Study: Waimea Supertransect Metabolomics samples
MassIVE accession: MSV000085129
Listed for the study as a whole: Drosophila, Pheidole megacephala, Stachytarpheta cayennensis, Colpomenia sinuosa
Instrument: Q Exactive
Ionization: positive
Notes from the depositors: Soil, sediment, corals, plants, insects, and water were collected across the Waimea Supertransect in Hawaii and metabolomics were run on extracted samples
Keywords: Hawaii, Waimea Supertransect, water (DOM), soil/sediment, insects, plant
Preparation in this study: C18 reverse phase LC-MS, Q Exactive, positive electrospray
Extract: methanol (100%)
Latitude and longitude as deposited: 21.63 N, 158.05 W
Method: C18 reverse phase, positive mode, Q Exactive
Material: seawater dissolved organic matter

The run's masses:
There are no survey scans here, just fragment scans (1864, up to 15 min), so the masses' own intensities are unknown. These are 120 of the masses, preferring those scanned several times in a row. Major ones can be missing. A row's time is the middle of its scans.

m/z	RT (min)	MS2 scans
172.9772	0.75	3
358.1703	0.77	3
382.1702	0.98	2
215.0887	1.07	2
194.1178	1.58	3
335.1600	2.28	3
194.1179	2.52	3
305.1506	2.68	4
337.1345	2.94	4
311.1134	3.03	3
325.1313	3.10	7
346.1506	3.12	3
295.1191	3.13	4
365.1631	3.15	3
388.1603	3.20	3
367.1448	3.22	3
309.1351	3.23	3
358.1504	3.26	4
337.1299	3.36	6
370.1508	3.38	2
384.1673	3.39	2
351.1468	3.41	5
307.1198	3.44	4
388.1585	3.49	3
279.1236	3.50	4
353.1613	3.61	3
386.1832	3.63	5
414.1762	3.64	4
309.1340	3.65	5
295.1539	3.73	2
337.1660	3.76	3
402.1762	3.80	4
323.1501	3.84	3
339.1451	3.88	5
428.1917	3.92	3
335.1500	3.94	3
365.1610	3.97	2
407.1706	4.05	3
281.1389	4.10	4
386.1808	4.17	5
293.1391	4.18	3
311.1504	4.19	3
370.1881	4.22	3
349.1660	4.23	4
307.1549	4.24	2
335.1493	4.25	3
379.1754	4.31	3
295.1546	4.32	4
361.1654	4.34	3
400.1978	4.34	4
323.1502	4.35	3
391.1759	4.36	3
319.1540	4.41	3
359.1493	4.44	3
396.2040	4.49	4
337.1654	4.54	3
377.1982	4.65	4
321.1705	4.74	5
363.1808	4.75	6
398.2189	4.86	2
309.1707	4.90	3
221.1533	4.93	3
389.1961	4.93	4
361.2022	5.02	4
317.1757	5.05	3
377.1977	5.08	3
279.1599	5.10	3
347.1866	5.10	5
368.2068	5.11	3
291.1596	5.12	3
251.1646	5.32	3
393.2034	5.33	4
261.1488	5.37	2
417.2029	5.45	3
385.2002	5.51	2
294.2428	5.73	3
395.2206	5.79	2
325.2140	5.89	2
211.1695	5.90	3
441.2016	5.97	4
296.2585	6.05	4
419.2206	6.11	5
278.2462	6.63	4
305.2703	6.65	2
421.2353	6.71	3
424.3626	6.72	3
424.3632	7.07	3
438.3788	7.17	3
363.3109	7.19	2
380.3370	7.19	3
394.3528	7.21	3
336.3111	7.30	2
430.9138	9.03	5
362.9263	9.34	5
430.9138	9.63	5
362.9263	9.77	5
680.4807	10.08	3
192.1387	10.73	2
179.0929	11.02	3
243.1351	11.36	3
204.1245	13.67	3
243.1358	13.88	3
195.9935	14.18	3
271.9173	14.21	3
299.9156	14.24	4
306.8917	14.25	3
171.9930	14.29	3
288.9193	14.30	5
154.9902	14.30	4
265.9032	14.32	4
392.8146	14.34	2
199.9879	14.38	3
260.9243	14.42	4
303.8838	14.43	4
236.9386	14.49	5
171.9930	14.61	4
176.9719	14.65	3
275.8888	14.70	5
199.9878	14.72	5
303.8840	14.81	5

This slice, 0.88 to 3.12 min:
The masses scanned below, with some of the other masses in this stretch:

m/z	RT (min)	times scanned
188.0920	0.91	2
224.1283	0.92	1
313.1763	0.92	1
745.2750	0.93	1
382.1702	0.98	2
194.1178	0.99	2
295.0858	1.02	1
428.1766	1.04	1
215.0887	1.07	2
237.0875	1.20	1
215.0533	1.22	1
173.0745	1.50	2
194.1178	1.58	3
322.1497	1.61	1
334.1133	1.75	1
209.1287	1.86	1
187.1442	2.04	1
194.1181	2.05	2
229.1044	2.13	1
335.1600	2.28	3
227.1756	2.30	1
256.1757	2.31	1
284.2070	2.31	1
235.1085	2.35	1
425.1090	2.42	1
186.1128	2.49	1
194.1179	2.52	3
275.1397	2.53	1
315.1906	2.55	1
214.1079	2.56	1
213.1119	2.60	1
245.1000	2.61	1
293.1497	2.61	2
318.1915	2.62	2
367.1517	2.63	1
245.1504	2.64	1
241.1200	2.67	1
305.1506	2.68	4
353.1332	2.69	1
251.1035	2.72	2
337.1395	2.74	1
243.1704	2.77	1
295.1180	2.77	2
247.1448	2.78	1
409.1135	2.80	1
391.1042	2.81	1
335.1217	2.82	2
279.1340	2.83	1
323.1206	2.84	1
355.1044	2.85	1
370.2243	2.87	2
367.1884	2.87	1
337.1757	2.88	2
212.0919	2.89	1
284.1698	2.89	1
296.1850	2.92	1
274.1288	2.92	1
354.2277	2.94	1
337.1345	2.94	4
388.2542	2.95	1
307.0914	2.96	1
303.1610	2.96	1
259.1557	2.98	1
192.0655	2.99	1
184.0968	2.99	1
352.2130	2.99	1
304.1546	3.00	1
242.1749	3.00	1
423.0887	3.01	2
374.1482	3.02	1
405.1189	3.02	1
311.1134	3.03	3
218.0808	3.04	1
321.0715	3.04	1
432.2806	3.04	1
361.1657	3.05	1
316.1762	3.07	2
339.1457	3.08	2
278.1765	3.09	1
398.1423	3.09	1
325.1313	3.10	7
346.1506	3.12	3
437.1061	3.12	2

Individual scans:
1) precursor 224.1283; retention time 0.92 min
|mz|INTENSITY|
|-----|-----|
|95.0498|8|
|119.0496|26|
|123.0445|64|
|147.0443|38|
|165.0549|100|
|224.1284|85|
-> The ion is C12H18NO3+. (p = 1.00).
Peak formulas, by exact mass: m/z 95.0498 C6H7O+ loss of C6H11NO2; m/z 119.0496 C8H7O+ loss of C4H11NO2; m/z 123.0445 C7H7O2+ loss of C5H11NO; m/z 147.0443 C9H7O2+; m/z 165.0549 C9H9O3+ loss of C3H9N; m/z 224.1284 C12H18NO3+ (precursor)

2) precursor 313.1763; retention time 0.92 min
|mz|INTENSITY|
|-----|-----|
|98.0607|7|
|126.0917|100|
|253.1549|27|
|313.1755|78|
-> Best ion formula, uncertain: C15H25N2O5+. (p = 0.61).
Peak formulas, by exact mass: m/z 98.0607 C5H8NO+; m/z 126.0917 C7H12NO+ loss of C8H13NO4; m/z 253.1549 C13H21N2O3+ loss of C2H4O2; m/z 313.1755 C15H25N2O5+ (precursor)

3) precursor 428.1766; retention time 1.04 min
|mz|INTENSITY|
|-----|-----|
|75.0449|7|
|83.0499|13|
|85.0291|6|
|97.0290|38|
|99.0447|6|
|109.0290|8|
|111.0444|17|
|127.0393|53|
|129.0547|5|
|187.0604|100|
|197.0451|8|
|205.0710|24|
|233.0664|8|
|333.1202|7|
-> Likely formula C16H26O12 ([M+NH4]+, ion C16H30NO12+). (p = 0.99).
Peak formulas, by exact mass: m/z 75.0449 C3H7O2+; m/z 83.0499 C5H7O+; m/z 85.0291 C4H5O2+; m/z 97.0290 C5H5O2+; m/z 99.0447 C5H7O2+; m/z 109.0290 C6H5O2+; m/z 111.0444 C6H7O2+; m/z 127.0393 C6H7O3+; m/z 129.0547 C6H9O3+; m/z 187.0604 C8H11O5+; m/z 197.0451 C9H9O5+; m/z 205.0710 C8H13O6+; m/z 233.0664 C9H13O7+ loss of C7H17NO5; m/z 333.1202 C14H21O9+

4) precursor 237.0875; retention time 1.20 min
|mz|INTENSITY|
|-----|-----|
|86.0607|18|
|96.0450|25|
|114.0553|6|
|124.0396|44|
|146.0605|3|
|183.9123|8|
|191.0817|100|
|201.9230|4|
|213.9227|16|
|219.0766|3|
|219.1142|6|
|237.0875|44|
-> Likely formula C11H12N2O4 ([M+H]+, ion C11H13N2O4+). (p = 0.97). Likely class: Carboxylic acids and derivatives.
Candidates for C11H12N2O4 [M+H]+, with the chance of each: O=C(O)C1CC(O)CN1C(=O)c1ccccn1 0.11; something else 0.89
Peak formulas, by exact mass: m/z 86.0607 C4H8NO+ loss of C7H5NO3; m/z 96.0450 C5H6NO+ loss of C6H7NO3; m/z 114.0553 C5H8NO2+ loss of C6H5NO2; m/z 124.0396 C6H6NO2+ loss of C5H7NO2; m/z 191.0817 C10H11N2O2+ loss of CH2O2; m/z 237.0875 C11H13N2O4+ (precursor)

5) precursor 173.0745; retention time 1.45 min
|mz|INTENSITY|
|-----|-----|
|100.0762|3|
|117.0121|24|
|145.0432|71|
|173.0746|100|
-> Likely formula C7H12N2OS ([M+H]+, ion C7H13N2OS+). (p = 0.90).
Candidates for C7H12N2OS [M+H]+, with the chance of each: 3-ethyl-2-ethylimino-1,3-thiazolidin-4-one, CCN=C1SCC(=O)N1CC 0.13; 1,3-diethyl-2-sulfanylideneimidazolidin-4-one, CCN1CC(=O)N(CC)C1=S 0.09; something else 0.78
Peak formulas, by exact mass: m/z 117.0121 C3H5N2OS+ loss of C4H8; m/z 145.0432 C5H9N2OS+ loss of C2H4; m/z 173.0746 C7H13N2OS+ (precursor)

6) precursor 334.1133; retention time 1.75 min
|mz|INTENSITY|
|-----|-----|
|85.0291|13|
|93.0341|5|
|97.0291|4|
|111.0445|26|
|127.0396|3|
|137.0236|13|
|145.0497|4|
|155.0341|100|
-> The ion is C13H20NO9+. (p = 0.99).
Peak formulas, by exact mass: m/z 85.0291 C4H5O2+; m/z 93.0341 C6H5O+; m/z 111.0445 C6H7O2+; m/z 137.0236 C7H5O3+ loss of C6H15NO6; m/z 155.0341 C7H7O4+ loss of C6H13NO5

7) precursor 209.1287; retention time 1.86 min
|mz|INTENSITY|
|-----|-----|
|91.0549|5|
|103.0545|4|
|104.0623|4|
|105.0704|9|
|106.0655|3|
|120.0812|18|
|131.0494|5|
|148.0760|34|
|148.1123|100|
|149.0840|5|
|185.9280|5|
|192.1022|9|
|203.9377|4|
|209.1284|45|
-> The ion is C11H17N2O2+. (p = 0.98).
Peak formulas, by exact mass: m/z 91.0549 C7H7+ loss of C4H10N2O2; m/z 105.0704 C8H9+ loss of C3H8N2O2; m/z 120.0812 C8H10N+ loss of C3H7NO2; m/z 131.0494 C9H7O+; m/z 148.0760 C9H10NO+ loss of C2H7NO; m/z 148.1123 C10H14N+ loss of CH3NO2; m/z 192.1022 C11H14NO2+ loss of NH3; m/z 209.1284 C11H17N2O2+ (precursor)

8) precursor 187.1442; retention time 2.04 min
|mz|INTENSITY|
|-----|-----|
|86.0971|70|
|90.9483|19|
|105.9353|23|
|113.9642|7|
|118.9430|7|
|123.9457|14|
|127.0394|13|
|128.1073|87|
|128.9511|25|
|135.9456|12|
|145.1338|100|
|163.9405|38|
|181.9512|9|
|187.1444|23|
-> Best structure, with high confidence: N-(5-acetamidopentyl)acetamide, CC(=O)NCCCCCNC(C)=O (C9H18N2O2, [M+H]+). (p = 0.92). Likely class: Carboxylic acids and derivatives.
Candidates for C9H18N2O2 [M+H]+, with the chance of each: N-(5-acetamidopentyl)acetamide, CC(=O)NCCCCCNC(C)=O 0.92; something else 0.08
Peak formulas, by exact mass: m/z 86.0971 C5H12N+ loss of C4H7NO2; m/z 128.1073 C7H14NO+ (piece *CCCCCNC(C)=O); m/z 145.1338 C7H17N2O+ loss of C2H2O; m/z 187.1444 C9H19N2O2+ (precursor)

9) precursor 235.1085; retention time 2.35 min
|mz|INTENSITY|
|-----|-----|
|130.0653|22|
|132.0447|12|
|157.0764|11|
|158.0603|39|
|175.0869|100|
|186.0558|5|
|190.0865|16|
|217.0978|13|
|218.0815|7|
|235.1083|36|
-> Likely formula C12H14N2O3 ([M+H]+, ion C12H15N2O3+). (p = 0.87).
Peak formulas, by exact mass: m/z 130.0653 C9H8N+ loss of C3H7NO3; m/z 132.0447 C8H6NO+ loss of C4H9NO2; m/z 157.0764 C10H9N2+ loss of C2H6O3; m/z 158.0603 C10H8NO+ loss of C2H7NO2; m/z 175.0869 C10H11N2O+ loss of C2H4O2; m/z 186.0558 C11H8NO2+; m/z 190.0865 C11H12NO2+ loss of CH3NO; m/z 217.0978 C12H13N2O2+ loss of H2O; m/z 218.0815 C12H12NO3+ loss of NH3; m/z 235.1083 C12H15N2O3+ (precursor)

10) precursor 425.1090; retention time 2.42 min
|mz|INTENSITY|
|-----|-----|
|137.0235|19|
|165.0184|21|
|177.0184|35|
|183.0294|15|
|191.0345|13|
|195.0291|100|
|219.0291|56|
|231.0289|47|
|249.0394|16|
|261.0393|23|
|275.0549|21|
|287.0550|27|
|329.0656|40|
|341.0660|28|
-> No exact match. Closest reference: 2-(3,4-dihydroxyphenyl)-5,7-dihydroxy-6-[3,4,5-trihydroxy-6-(hydroxymethyl)oxan-2-yl]-2,3-dihydrochromen-4-one, O=C1CC(c2ccc(O)c(O)c2)Oc2cc(O)c(C3OC(CO)C(O)C(O)C3O)c(O)c21 ([M+H]+ 451.1235), shifted by -26.0157 (-C2H2). Formula C19H20O11, [M+H]+. Likely change: C2H2 fewer. The scaffold is a hypothesis.
Peak formulas, by exact mass: m/z 137.0235 C7H5O3+; m/z 165.0184 C8H5O4+; m/z 177.0184 C9H5O4+; m/z 183.0294 C8H7O5+; m/z 191.0345 C10H7O4+; m/z 195.0291 C9H7O5+; m/z 219.0291 C11H7O5+; m/z 231.0289 C12H7O5+ loss of C7H14O6; m/z 249.0394 C12H9O6+ loss of C7H12O5; m/z 261.0393 C13H9O6+ loss of C6H12O5; m/z 275.0549 C14H11O6+ loss of C5H10O5; m/z 287.0550 C15H11O6+ loss of C4H10O5; m/z 329.0656 C17H13O7+; m/z 341.0660 C18H13O7+

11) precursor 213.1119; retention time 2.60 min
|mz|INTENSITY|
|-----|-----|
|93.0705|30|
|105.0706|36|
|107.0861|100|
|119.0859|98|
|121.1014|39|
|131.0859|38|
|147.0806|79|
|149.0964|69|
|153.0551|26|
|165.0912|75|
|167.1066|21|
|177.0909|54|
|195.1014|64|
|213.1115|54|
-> Likely formula C11H16O4 ([M+H]+, ion C11H17O4+). (p = 0.89).
Peak formulas, by exact mass: m/z 93.0705 C7H9+ loss of C4H8O4; m/z 105.0706 C8H9+ loss of C3H8O4; m/z 107.0861 C8H11+ loss of C3H6O4; m/z 119.0859 C9H11+ loss of C2H6O4; m/z 121.1014 C9H13+ loss of C2H4O4; m/z 131.0859 C10H11+; m/z 147.0806 C10H11O+; m/z 149.0964 C10H13O+ loss of CH2O2 + H2O; m/z 153.0551 C8H9O3+ loss of C3H8O; m/z 165.0912 C10H13O2+ loss of CH4O2; m/z 167.1066 C10H15O2+ loss of CH2O2; m/z 177.0909 C11H13O2+ loss of 2 H2O; m/z 195.1014 C11H15O3+ loss of H2O; m/z 213.1115 C11H17O4+ (precursor)

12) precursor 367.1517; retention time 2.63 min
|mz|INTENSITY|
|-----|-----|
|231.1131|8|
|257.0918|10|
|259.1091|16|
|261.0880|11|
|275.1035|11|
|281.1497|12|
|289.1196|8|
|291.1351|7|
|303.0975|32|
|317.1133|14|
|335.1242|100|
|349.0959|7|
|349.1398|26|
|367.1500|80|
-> Likely formula C17H22N2O7 ([M+H]+, ion C17H23N2O7+). (p = 0.94).
Peak formulas, by exact mass: m/z 231.1131 C13H15N2O2+ loss of C4H8O5; m/z 257.0918 C14H13N2O3+; m/z 259.1091 C14H15N2O3+ loss of C3H8O4; m/z 261.0880 C13H13N2O4+ loss of C4H10O3; m/z 275.1035 C14H15N2O4+ loss of C3H8O3; m/z 281.1497 C14H21N2O4+ loss of C3H2O3; m/z 289.1196 C15H17N2O4+ loss of C2H6O3; m/z 291.1351 C15H19N2O4+ loss of C2H4O3; m/z 303.0975 C15H15N2O5+; m/z 317.1133 C16H17N2O5+; m/z 335.1242 C16H19N2O6+ loss of CH4O; m/z 349.1398 C17H21N2O6+ loss of H2O; m/z 367.1500 C17H23N2O7+ (precursor)

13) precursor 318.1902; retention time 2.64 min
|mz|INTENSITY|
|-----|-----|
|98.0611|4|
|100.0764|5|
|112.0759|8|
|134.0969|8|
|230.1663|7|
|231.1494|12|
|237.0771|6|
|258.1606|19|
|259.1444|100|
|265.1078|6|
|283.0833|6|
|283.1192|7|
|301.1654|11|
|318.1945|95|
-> Precursor loses NH3 to 301.1654. Low-mass fragments fit 134.0969 C9H12N+.

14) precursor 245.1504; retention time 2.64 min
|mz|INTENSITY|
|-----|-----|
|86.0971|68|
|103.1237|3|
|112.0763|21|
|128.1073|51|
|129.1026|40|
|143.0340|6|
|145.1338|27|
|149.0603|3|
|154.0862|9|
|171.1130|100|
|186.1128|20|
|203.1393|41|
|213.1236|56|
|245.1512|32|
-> Likely formula C11H20N2O4 ([M+H]+, ion C11H21N2O4+). (p = 0.94). Likely class: Carboxylic acids and derivatives.
Candidates for C11H20N2O4 [M+H]+, with the chance of each: COC(=O)CC(=O)NCCCCCNC(C)=O (in silico) 0.07; CC(=O)NCCCCCNC(=O)CCC(=O)O (in silico) 0.03; something else 0.90
Peak formulas, by exact mass: m/z 86.0971 C5H12N+ loss of C6H9NO4; m/z 112.0763 C6H10NO+ loss of C5H11NO3; m/z 128.1073 C7H14NO+ loss of C4H7NO3; m/z 129.1026 C6H13N2O+ loss of C5H8O3; m/z 143.0340 C6H7O4+ loss of C5H14N2; m/z 145.1338 C7H17N2O+ loss of C4H4O3; m/z 154.0862 C8H12NO2+ loss of C3H9NO2; m/z 171.1130 C8H15N2O2+ loss of C3H6O2; m/z 186.1128 C9H16NO3+ loss of C2H5NO; m/z 203.1393 C9H19N2O3+ loss of C2H2O; m/z 213.1236 C10H17N2O3+ loss of CH4O; m/z 245.1512 C11H21N2O4+ (precursor)

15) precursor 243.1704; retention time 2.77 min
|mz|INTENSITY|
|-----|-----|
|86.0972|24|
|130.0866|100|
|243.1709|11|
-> Likely formula C12H22N2O3 ([M+H]+, ion C12H23N2O3+). (p = 0.98).
Peak formulas, by exact mass: m/z 86.0972 C5H12N+ loss of C7H11NO3; m/z 130.0866 C6H12NO2+ loss of C6H11NO; m/z 243.1709 C12H23N2O3+ (precursor)

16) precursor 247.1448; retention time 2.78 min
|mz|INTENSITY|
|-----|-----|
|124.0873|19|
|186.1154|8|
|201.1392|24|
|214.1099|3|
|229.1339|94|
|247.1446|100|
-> The ion is C14H19N2O2+. (p = 1.00).
Peak formulas, by exact mass: m/z 201.1392 C13H17N2+ loss of CH2O2; m/z 229.1339 C14H17N2O+ loss of H2O; m/z 247.1446 C14H19N2O2+ (precursor)

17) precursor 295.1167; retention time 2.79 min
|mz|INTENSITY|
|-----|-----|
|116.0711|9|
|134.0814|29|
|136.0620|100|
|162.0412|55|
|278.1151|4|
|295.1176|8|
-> Likely formula C11H14N6O4 ([M+H]+, ion C11H15N6O4+). (p = 0.98).
Candidates for C11H14N6O4 [M+H]+, with the chance of each: COC(=O)C(NC(=O)Nc1ncnc2nc[nH]c12)C(C)O (in silico) 0.21; something else 0.79
Peak formulas, by exact mass: m/z 116.0711 C5H10NO2+ loss of C6H5N5O2; m/z 134.0814 C5H12NO3+ loss of C6H3N5O; m/z 136.0620 C5H6N5+ loss of C6H9NO4; m/z 162.0412 C6H4N5O+ loss of C5H11NO3; m/z 295.1176 C11H15N6O4+ (precursor)

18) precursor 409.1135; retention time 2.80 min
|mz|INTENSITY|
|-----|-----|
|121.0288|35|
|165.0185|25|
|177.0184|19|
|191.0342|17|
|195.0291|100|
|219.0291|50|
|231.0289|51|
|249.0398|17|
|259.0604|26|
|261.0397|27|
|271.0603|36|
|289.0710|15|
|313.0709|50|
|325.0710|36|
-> Neutral formula C19H20O10 ([M+H]+); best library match 1,5-anhydro-1-[2,4,6-trihydroxy-3-(4-hydroxybenzoyl)phenyl]-d-glucitol, SMILES C1(O)C(c2c(O)cc(O)c(C(=O)c3ccc(O)cc3)c2O)OC(CO)C(O)C1O. Regioisomers cannot be ruled out by MS2.
Peak formulas, by exact mass: m/z 121.0288 C7H5O2+ (piece *C(=O)c1ccc(O)cc1); m/z 165.0185 C8H5O4+; m/z 177.0184 C9H5O4+; m/z 191.0342 C10H7O4+; m/z 195.0291 C9H7O5+; m/z 219.0291 C11H7O5+ loss of C8H14O5; m/z 231.0289 C12H7O5+ loss of C7H14O5; m/z 249.0398 C12H9O6+ loss of C7H12O4; m/z 259.0604 C14H11O5+ loss of C5H10O5; m/z 261.0397 C13H9O6+ loss of C6H12O4; m/z 271.0603 C15H11O5+ loss of C4H10O5; m/z 289.0710 C15H13O6+ loss of C4H8O4; m/z 313.0709 C17H13O6+; m/z 325.0710 C18H13O6+

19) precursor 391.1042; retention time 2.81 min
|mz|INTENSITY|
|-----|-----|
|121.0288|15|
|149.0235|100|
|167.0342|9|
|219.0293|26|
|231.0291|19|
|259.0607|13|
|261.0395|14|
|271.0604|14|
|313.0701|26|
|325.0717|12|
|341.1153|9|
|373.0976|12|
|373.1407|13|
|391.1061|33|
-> Comes out with scan 18, and together they fit one molecule, C19H20O10, as [M+H]+ there and [M+H-H2O]+ here. So this ion is probably C19H19O9+.
Peak formulas, by exact mass: m/z 121.0288 C7H5O2+; m/z 149.0235 C8H5O3+; m/z 167.0342 C8H7O4+; m/z 219.0293 C11H7O5+ loss of C8H12O4; m/z 231.0291 C12H7O5+ loss of C7H12O4; m/z 259.0607 C14H11O5+ loss of C5H8O4; m/z 261.0395 C13H9O6+ loss of C6H10O3; m/z 271.0604 C15H11O5+ loss of C4H8O4; m/z 325.0717 C18H13O6+; m/z 391.1061 C19H19O9+ (precursor)

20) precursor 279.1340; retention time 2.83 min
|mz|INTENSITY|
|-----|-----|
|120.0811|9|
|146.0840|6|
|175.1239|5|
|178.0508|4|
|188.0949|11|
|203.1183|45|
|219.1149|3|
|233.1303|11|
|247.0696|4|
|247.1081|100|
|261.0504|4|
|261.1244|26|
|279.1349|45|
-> The ion is C14H19N2O4+. (p = 0.95).
Peak formulas, by exact mass: m/z 120.0811 C8H10N+ loss of C6H9NO4; m/z 175.1239 C11H15N2+ loss of C3H4O4; m/z 188.0949 C11H12N2O+•; m/z 203.1183 C12H15N2O+ loss of C2H4O3; m/z 233.1303 C13H17N2O2+ loss of CH2O2; m/z 247.1081 C13H15N2O3+ loss of CH4O; m/z 261.1244 C14H17N2O3+ loss of H2O; m/z 279.1349 C14H19N2O4+ (precursor)

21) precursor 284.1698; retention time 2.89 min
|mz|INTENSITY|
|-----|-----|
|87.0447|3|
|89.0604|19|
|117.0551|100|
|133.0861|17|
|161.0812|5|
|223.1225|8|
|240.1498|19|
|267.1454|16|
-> Likely formula C11H22O7 ([M+NH4]+, ion C11H26NO7+). (p = 0.97).
Peak formulas, by exact mass: m/z 89.0604 C4H9O2+ loss of C7H17NO5; m/z 117.0551 C5H9O3+; m/z 133.0861 C6H13O3+ loss of C5H13NO4; m/z 267.1454 C11H23O7+ loss of NH3

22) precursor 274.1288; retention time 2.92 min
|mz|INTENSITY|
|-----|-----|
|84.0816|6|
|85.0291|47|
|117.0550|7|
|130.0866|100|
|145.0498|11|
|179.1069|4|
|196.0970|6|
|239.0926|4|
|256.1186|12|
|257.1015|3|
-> Best ion formula, uncertain: C12H20NO6+. (p = 0.82).
Peak formulas, by exact mass: m/z 84.0816 C5H10N+ loss of C7H10O6; m/z 85.0291 C4H5O2+ loss of C8H15NO4; m/z 117.0550 C5H9O3+ loss of C7H11NO3; m/z 130.0866 C6H12NO2+ loss of C6H8O4; m/z 145.0498 C6H9O4+ loss of C6H11NO2; m/z 179.1069 C11H15O2+ loss of CH5NO4; m/z 196.0970 C10H14NO3+ loss of C2H6O3; m/z 239.0926 C12H15O5+ loss of H2O + NH3; m/z 256.1186 C12H18NO5+ loss of H2O

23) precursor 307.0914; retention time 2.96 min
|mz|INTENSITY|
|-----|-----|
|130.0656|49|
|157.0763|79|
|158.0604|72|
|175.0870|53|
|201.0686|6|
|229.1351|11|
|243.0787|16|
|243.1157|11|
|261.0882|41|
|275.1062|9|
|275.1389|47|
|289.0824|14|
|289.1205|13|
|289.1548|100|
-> Likely formula C14H14N2O6 ([M+H]+, ion C14H15N2O6+). (p = 0.92).
Peak formulas, by exact mass: m/z 130.0656 C9H8N+ loss of C5H7NO6; m/z 157.0763 C10H9N2+ loss of C4H6O6; m/z 158.0604 C10H8NO+ loss of C4H7NO5; m/z 175.0870 C10H11N2O+ loss of C4H4O5; m/z 261.0882 C13H13N2O4+ loss of CH2O2; m/z 289.0824 C14H13N2O5+ loss of H2O

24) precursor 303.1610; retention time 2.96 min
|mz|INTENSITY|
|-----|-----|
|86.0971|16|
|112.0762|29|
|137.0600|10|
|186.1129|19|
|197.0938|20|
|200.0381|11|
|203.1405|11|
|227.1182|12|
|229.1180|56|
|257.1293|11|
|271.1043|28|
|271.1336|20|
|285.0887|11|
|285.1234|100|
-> Low-mass fragments fit 86.0971 C5H12N+. Often a marker: 86.0971 (leucine or isoleucine immonium); isomers are possible.

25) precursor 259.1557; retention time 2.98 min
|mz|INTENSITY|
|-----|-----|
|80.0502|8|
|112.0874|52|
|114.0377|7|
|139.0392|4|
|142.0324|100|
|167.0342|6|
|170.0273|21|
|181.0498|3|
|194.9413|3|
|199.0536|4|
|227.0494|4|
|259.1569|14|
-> Low-mass fragments fit 112.0874 C5H10N3+, 80.0502 C5H6N+.

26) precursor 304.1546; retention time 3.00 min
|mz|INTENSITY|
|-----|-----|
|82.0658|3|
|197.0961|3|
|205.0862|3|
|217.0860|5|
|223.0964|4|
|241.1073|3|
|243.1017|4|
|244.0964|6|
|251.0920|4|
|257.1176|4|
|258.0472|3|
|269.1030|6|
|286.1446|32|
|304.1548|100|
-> Likely formula C17H21NO4 ([M+H]+, ion C17H22NO4+). (p = 1.00).
Candidates for C17H21NO4 [M+H]+, with the chance of each: Hydromorphinol, CN1CCC23c4c5ccc(O)c4OC2C(O)CCC3(O)C1C5 0.46; nor-6-Oxycodol, COc1ccc2c3c1OC1C(O)CCC4(O)C(C2)NCCC314 0.17; COc1ccc2c(c1O)C13CCNC(C2)C1(O)CCC(=O)C3 0.06; something else 0.31
Peak formulas, by exact mass: m/z 82.0658 C5H8N+; m/z 197.0961 C14H13O+ loss of C3H9NO3; m/z 205.0862 C12H13O3+ loss of C5H9NO; m/z 217.0860 C13H13O3+ loss of C4H9NO; m/z 223.0964 C12H15O4+ loss of C5H7N; m/z 243.1017 C15H15O3+ loss of C2H7NO; m/z 257.1176 C16H17O3+ loss of CH5NO; m/z 286.1446 C17H20NO3+ loss of H2O; m/z 304.1548 C17H22NO4+ (precursor)

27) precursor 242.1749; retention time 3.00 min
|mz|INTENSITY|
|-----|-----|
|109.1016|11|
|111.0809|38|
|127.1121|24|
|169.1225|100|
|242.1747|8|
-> Best ion formula, uncertain: C13H24NO3+. (p = 0.80).
Peak formulas, by exact mass: m/z 109.1016 C8H13+ loss of C5H11NO3; m/z 111.0809 C7H11O+ loss of C6H13NO2; m/z 127.1121 C8H15O+ loss of C5H9NO2; m/z 169.1225 C10H17O2+ loss of C3H7NO; m/z 242.1747 C13H24NO3+ (precursor)

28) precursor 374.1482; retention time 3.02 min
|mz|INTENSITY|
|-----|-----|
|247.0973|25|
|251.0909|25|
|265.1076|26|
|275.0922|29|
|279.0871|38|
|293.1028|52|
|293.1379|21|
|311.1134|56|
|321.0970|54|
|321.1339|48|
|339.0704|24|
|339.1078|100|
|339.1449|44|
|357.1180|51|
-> Reads as calcium adduct ion (CaC15H28NO7+). (p = 0.87)

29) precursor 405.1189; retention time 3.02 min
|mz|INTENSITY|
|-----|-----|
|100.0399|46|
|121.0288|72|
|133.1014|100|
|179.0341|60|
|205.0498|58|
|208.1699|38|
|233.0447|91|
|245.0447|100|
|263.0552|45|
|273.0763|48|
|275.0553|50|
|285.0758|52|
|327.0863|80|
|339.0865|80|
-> The ion is C20H21O9+. (p = 1.00).
Peak formulas, by exact mass: m/z 121.0288 C7H5O2+; m/z 133.1014 C10H13+; m/z 179.0341 C9H7O4+; m/z 205.0498 C11H9O4+; m/z 233.0447 C12H9O5+ loss of C8H12O4; m/z 245.0447 C13H9O5+ loss of C7H12O4; m/z 263.0552 C13H11O6+ loss of C7H10O3; m/z 273.0763 C15H13O5+ loss of C5H8O4; m/z 275.0553 C14H11O6+ loss of C6H10O3; m/z 285.0758 C16H13O5+ loss of C4H8O4; m/z 327.0863 C18H15O6+ loss of C2H6O3; m/z 339.0865 C19H15O6+

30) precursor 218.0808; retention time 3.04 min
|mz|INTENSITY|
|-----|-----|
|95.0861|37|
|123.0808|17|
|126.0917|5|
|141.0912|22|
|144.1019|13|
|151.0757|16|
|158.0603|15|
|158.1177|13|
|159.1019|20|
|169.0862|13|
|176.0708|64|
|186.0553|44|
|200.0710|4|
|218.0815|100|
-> Level 4: C12H12NO3+.
Peak formulas, by exact mass: m/z 151.0757 C9H11O2+ loss of C3HNO; m/z 158.0603 C10H8NO+ loss of C2H4O2; m/z 176.0708 C10H10NO2+ loss of C2H2O; m/z 186.0553 C11H8NO2+ loss of CH4O; m/z 200.0710 C12H10NO2+ loss of H2O; m/z 218.0815 C12H12NO3+ (precursor)

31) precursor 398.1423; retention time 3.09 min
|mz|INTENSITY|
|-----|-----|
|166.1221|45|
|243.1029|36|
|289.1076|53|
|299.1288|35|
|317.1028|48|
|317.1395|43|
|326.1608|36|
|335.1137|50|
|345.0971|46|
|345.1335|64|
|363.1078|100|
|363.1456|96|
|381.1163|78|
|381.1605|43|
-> Best ion formula, uncertain: C16H25NNaO9+. This ion alone may not settle the call. (p = 0.56).
Peak formulas, by exact mass: m/z 243.1029 C15H15O3+; m/z 381.1163 C16H22NaO9+ loss of NH3

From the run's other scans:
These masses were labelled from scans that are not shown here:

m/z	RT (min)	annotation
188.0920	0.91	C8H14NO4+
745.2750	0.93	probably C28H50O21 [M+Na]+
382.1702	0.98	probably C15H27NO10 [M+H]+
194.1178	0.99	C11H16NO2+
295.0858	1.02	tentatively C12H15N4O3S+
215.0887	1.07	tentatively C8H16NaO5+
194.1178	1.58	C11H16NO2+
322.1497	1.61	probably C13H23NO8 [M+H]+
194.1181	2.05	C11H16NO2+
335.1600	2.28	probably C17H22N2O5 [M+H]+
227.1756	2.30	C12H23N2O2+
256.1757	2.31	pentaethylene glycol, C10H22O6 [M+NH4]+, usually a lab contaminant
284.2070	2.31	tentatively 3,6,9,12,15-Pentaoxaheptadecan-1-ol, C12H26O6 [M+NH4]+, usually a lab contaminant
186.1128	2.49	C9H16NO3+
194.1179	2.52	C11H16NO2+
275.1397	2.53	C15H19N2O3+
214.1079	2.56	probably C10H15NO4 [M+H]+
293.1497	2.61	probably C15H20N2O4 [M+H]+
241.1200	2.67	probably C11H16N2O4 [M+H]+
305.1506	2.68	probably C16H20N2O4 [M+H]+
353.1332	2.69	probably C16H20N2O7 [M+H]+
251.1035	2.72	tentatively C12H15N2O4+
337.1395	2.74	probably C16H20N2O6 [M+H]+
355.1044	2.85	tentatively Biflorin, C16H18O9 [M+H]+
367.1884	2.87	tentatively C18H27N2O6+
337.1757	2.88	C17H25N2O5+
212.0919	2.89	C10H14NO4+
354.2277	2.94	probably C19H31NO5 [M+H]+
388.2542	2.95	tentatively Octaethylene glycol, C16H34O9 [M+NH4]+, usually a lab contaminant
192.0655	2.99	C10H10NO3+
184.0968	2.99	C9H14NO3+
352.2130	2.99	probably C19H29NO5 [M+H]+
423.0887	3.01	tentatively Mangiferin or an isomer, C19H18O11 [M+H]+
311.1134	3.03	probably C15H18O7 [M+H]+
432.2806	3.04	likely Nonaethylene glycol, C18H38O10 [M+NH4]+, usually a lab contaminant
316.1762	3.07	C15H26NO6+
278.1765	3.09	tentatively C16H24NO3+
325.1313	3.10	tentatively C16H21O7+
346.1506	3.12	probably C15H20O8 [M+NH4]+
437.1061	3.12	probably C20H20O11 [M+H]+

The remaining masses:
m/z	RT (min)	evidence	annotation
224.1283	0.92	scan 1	C12H18NO3+
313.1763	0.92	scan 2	tentatively C15H25N2O5+
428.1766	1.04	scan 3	probably C16H26O12 [M+NH4]+
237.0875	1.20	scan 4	probably C11H12N2O4 [M+H]+
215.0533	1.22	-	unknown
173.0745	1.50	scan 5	probably C7H12N2OS [M+H]+
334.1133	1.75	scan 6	C13H20NO9+
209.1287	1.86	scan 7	C11H17N2O2+
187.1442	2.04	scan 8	N-(5-acetamidopentyl)acetamide, C9H18N2O2 [M+H]+
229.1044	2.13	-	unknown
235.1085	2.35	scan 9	probably C12H14N2O3 [M+H]+
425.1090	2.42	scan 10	probably C19H20O11 [M+H]+
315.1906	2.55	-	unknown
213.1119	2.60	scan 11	probably C11H16O4 [M+H]+
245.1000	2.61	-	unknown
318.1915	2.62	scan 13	unknown
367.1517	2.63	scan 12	probably C17H22N2O7 [M+H]+
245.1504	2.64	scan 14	probably C11H20N2O4 [M+H]+
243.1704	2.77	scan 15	probably C12H22N2O3 [M+H]+
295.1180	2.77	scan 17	probably C11H14N6O4 [M+H]+
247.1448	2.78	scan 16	C14H19N2O2+
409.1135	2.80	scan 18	putatively 1,5-anhydro-1-[2,4,6-trihydroxy-3-(4-hydroxybenzoyl)phenyl]-d-glucitol, C19H20O10 [M+H]+
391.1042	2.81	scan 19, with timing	probably [M+H-H2O]+ of the molecule that gives 409.1135 (C19H20O10)
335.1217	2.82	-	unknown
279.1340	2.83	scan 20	C14H19N2O4+
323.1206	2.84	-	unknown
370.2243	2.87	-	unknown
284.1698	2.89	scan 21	probably C11H22O7 [M+NH4]+
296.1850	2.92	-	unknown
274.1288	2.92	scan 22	tentatively C12H20NO6+
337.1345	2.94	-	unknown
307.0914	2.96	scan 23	probably C14H14N2O6 [M+H]+
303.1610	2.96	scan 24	unknown
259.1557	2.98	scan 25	unknown
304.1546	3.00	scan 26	probably C17H21NO4 [M+H]+
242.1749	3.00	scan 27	tentatively C13H24NO3+
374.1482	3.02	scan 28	probably a calcium adduct ion
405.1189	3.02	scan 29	C20H21O9+
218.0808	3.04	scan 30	C12H12NO3+
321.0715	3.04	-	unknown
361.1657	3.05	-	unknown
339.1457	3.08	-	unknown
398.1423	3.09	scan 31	tentatively C16H25NNaO9+

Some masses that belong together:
- At 2.80 min, 2 masses probably come from one molecule, putatively 1,5-anhydro-1-[2,4,6-trihydroxy-3-(4-hydroxybenzoyl)phenyl]-d-glucitol (C19H20O10): 409.1135 [M+H]+ and 391.1042 [M+H-H2O]+.